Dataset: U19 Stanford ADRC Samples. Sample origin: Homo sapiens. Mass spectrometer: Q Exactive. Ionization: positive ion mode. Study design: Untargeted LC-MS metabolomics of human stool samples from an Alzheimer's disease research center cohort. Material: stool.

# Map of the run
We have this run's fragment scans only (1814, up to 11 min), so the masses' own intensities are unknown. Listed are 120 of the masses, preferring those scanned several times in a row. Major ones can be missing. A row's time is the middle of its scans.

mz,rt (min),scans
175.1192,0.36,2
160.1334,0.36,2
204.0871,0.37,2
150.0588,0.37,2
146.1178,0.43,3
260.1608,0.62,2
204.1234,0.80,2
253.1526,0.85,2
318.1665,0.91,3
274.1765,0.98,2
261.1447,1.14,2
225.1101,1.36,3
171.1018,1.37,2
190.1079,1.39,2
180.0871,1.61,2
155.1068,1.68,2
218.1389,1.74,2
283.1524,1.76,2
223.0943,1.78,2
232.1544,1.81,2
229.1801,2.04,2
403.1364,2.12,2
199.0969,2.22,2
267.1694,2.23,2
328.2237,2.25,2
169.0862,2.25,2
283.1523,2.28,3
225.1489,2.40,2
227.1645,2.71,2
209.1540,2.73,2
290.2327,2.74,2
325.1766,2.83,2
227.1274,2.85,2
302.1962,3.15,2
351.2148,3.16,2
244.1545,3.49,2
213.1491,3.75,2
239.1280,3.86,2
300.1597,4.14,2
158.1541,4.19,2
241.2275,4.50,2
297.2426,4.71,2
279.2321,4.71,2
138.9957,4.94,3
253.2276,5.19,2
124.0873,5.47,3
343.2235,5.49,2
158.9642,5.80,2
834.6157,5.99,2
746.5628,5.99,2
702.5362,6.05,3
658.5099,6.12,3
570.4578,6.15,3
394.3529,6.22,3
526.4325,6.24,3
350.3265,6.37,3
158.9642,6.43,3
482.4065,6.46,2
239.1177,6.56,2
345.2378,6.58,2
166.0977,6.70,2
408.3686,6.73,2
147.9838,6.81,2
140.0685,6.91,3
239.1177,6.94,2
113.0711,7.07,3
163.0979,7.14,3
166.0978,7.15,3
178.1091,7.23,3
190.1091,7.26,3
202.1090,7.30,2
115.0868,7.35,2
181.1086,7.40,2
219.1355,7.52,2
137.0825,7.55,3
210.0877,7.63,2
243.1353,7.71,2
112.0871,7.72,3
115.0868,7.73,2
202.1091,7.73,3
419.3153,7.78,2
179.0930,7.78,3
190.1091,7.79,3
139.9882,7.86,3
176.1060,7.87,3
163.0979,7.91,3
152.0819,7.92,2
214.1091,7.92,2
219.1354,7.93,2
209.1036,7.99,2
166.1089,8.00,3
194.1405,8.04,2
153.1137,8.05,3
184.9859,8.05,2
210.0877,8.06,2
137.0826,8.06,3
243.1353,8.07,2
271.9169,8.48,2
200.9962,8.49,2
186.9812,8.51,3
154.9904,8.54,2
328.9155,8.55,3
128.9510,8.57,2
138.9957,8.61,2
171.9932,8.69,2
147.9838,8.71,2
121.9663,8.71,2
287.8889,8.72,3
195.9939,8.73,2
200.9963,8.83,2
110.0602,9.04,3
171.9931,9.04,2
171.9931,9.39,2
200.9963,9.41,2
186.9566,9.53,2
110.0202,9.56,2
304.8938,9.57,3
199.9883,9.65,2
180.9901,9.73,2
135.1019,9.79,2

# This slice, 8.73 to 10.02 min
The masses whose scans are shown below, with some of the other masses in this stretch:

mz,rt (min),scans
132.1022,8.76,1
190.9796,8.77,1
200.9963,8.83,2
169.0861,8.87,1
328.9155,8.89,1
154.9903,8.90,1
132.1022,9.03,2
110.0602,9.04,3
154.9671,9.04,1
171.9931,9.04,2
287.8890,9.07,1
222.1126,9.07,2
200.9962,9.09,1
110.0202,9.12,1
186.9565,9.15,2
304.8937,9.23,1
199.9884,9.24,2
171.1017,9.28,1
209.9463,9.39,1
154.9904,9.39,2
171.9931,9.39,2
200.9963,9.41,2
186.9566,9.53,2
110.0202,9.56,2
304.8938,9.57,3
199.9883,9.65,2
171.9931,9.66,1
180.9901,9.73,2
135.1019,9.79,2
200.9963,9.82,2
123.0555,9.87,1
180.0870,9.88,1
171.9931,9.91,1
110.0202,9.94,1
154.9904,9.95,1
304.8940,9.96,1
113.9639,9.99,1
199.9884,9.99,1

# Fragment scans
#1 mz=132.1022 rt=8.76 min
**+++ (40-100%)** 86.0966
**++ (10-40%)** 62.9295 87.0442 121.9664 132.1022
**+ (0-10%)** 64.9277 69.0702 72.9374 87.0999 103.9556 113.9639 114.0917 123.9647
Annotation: C6H14NO2+; most likely C6H13NO2 as [M+H]+. No structure assigned.
Possible structures for C6H13NO2 [M+H]+ (probability): Leucine, CC(C)CC(N)C(=O)O, p=0.20; Isoleucine, CCC(C)C(N)C(=O)O, p=0.13; something else, p=0.67
Fragment ions: 69.0702 C5H9+; 86.0966 C5H12N+; 87.0442 C4H7O2+; 114.0917 C6H12NO+; 132.1022 C6H14NO2+ precursor

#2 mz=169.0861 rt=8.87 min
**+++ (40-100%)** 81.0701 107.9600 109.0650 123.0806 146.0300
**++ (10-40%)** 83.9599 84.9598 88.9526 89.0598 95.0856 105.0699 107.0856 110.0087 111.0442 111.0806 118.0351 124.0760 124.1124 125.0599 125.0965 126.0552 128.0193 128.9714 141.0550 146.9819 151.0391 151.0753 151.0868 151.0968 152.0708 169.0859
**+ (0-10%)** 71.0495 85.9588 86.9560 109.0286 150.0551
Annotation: The ion is C9H13O3+.
Possible structures for C9H12O3 [M+H]+ (probability): 3-acetyl-5-ethenyl-5-methyloxolan-2-one, C=CC1(C)CC(C(C)=O)C(=O)O1, p=0.04; 3-(2-methylbut-2-enyl)oxolane-2,5-dione, CC=C(C)CC1CC(=O)OC1=O, p=0.03; CC1(C)C(=O)CC2CC(=O)OC21, p=0.03; something else, p=0.90
Fragment ions: 71.0495 C4H7O+; 81.0701 C6H9+; 89.0598 C4H9O2+; 95.0856 C7H11+; 105.0699 C8H9+; 107.0856 C8H11+; 109.0286 C6H5O2+; 109.0650 C7H9O+; 111.0442 C6H7O2+; 111.0806 C7H11O+; 123.0806 C8H11O+; 125.0599 C7H9O2+; 125.0965 C8H13O+; 141.0550 C7H9O3+; 151.0753 C9H11O2+; 169.0859 C9H13O3+ precursor

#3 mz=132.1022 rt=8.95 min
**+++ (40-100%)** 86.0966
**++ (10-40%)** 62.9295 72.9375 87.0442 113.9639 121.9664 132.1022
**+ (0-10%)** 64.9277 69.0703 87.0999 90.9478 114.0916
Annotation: C6H14NO2+; most likely C6H13NO2 as [M+H]+. No structure assigned.
Possible structures for C6H13NO2 [M+H]+ (probability): Leucine, CC(C)CC(N)C(=O)O, p=0.18; Isoleucine, CCC(C)C(N)C(=O)O, p=0.18; Norleucine, CCCCC(N)C(=O)O, p=0.03; something else, p=0.61
Fragment ions: 69.0703 C5H9+; 86.0966 C5H12N+; 87.0442 C4H7O2+; 114.0916 C6H12NO+; 132.1022 C6H14NO2+ precursor

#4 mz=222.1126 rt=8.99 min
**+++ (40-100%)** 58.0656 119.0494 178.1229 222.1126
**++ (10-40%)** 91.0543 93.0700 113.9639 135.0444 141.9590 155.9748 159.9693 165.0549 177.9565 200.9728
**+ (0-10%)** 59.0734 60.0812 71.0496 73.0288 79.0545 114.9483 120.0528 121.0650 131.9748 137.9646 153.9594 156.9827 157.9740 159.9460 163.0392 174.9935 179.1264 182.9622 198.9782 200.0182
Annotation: The ion is C12H16NO3+.
Fragment ions: 58.0656 C3H8N+; 60.0812 C3H10N+; 71.0496 C4H7O+; 73.0288 C3H5O2+; 79.0545 C6H7+; 91.0543 C7H7+; 93.0700 C7H9+; 119.0494 C8H7O+; 121.0650 C8H9O+; 135.0444 C8H7O2+; 163.0392 C9H7O3+; 165.0549 C9H9O3+; 178.1229 C11H16NO+; 222.1126 C12H16NO3+ precursor

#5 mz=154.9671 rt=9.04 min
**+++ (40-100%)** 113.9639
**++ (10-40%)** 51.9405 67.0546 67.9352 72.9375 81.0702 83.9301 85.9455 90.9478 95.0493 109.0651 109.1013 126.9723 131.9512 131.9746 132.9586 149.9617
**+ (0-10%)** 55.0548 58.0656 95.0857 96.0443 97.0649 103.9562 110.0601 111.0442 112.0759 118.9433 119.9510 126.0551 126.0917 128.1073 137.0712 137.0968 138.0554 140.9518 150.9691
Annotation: Reads as inorganic or metal-containing ion.

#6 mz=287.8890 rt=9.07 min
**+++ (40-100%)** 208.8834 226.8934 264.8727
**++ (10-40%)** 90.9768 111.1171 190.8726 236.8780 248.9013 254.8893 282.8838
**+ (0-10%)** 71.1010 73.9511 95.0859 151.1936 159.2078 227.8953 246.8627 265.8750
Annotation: Reads as inorganic or metal-containing ion.

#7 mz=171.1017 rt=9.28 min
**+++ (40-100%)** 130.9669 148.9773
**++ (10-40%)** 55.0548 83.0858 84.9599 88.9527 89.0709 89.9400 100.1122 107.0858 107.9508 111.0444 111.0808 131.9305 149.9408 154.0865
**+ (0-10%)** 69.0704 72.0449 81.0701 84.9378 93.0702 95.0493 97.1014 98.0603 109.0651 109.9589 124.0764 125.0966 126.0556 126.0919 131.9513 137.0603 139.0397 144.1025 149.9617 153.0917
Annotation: The ion is C9H15O3+. This scan alone may not settle the call. Some main peaks are unassigned, so the spectrum may be mixed.

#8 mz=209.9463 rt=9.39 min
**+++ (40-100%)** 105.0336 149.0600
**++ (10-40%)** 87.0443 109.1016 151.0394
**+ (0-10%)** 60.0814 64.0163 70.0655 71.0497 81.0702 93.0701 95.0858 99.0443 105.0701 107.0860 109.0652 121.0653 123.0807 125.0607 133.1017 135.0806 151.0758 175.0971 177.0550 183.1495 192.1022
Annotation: Unknown.

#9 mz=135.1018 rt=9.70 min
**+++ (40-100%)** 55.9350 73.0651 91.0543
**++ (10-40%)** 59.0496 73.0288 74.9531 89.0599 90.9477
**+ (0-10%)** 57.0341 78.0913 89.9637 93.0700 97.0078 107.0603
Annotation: Tentatively 2-(2-Ethoxyethoxy)ethanol, CCOCCOCCO or a related isomer (C6H14O3, [M+H]+). Class: Organooxygen compounds.
Possible structures for C6H14O3 [M+H]+ (probability): 2-(2-Ethoxyethoxy)ethanol, CCOCCOCCO, p=0.47; something else, p=0.53
Fragment ions: 57.0341 C3H5O+; 59.0496 C3H7O+; 73.0288 C3H5O2+; 73.0651 C4H9O+; 89.0599 C4H9O2+

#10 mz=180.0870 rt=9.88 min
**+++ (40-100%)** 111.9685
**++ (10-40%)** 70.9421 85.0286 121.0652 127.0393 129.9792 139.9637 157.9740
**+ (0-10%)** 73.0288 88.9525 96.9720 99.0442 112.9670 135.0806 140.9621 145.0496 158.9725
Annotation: C6H14NO5+; most likely C6H10O5 as [M+NH4]+. No structure assigned. Some main peaks are unassigned, so the spectrum may be mixed.

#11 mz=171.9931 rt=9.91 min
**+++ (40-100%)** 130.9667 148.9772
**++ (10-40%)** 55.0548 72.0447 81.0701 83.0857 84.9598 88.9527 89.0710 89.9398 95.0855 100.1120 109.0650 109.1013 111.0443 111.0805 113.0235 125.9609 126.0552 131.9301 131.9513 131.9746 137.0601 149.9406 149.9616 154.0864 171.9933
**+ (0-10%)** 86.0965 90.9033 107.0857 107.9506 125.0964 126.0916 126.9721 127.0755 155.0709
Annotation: Reads as inorganic or metal-containing ion.

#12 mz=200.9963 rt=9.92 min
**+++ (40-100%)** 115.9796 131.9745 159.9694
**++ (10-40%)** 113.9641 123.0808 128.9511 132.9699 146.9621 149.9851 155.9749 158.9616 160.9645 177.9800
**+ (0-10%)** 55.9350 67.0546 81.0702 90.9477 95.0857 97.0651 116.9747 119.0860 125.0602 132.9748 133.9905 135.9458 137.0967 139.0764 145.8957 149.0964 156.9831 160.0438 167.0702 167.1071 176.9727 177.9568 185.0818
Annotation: Reads as inorganic or metal-containing ion.

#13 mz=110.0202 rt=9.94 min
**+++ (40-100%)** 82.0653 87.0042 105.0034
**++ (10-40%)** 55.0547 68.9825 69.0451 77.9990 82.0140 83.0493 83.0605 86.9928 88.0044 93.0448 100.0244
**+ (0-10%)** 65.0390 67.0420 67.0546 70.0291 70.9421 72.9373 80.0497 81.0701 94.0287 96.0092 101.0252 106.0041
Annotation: Reads as inorganic or metal-containing ion.

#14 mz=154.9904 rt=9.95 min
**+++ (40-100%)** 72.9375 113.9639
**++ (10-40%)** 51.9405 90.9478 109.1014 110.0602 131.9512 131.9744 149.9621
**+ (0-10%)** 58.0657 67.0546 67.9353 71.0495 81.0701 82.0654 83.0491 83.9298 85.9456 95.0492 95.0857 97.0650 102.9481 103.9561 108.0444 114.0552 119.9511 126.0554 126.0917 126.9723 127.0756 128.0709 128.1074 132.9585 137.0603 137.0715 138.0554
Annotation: Reads as inorganic or metal-containing ion.

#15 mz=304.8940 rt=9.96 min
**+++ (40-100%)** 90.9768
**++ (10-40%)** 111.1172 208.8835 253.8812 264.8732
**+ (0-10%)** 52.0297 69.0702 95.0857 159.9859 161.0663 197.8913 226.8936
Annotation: Reads as inorganic or metal-containing ion.

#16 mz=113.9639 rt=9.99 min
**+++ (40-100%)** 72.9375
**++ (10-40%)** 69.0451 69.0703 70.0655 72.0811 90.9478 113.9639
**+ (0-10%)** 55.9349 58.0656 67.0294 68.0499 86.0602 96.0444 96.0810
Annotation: Likely iron adduct ion: FeC2H4NO+.

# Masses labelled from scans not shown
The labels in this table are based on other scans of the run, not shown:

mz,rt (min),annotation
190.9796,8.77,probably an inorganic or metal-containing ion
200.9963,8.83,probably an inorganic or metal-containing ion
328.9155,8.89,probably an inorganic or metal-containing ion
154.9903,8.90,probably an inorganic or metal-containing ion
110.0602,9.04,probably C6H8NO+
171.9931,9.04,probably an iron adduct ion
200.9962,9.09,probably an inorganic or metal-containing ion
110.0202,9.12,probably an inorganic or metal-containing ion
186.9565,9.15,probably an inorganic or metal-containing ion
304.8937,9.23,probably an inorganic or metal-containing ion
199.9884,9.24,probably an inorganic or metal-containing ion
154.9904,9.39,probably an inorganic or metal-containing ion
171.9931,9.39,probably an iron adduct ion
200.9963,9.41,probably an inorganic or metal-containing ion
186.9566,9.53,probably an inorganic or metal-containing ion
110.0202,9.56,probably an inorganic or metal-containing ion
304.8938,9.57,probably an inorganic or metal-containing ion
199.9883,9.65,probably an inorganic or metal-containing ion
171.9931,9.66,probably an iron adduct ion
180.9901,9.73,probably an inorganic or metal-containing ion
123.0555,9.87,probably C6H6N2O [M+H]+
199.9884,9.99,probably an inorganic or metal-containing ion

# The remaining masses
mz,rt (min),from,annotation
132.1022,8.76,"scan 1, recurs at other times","probably C6H13NO2 [M+H]+ (perhaps background, or a peak's tail)"
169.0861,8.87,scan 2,C9H13O3+
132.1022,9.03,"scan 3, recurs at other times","probably C6H13NO2 [M+H]+ (perhaps background, or a peak's tail)"
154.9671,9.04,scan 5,probably an inorganic or metal-containing ion
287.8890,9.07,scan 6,probably an inorganic or metal-containing ion
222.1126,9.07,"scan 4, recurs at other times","C12H16NO3+ (perhaps background, or a peak's tail)"
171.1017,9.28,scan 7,probably C9H15O3+ (the spectrum may be mixed)
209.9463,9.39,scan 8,unlabelled
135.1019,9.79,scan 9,"tentatively 2-(2-Ethoxyethoxy)ethanol or an isomer, C6H14O3 [M+H]+, usually a lab contaminant"
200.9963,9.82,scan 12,probably an inorganic or metal-containing ion
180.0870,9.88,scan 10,probably C6H10O5 [M+NH4]+ (the spectrum may be mixed)
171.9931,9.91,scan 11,probably an inorganic or metal-containing ion
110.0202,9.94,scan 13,probably an inorganic or metal-containing ion
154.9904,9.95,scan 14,probably an inorganic or metal-containing ion
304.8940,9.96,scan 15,probably an inorganic or metal-containing ion
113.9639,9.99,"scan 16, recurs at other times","probably an iron adduct ion (perhaps background, or a peak's tail)"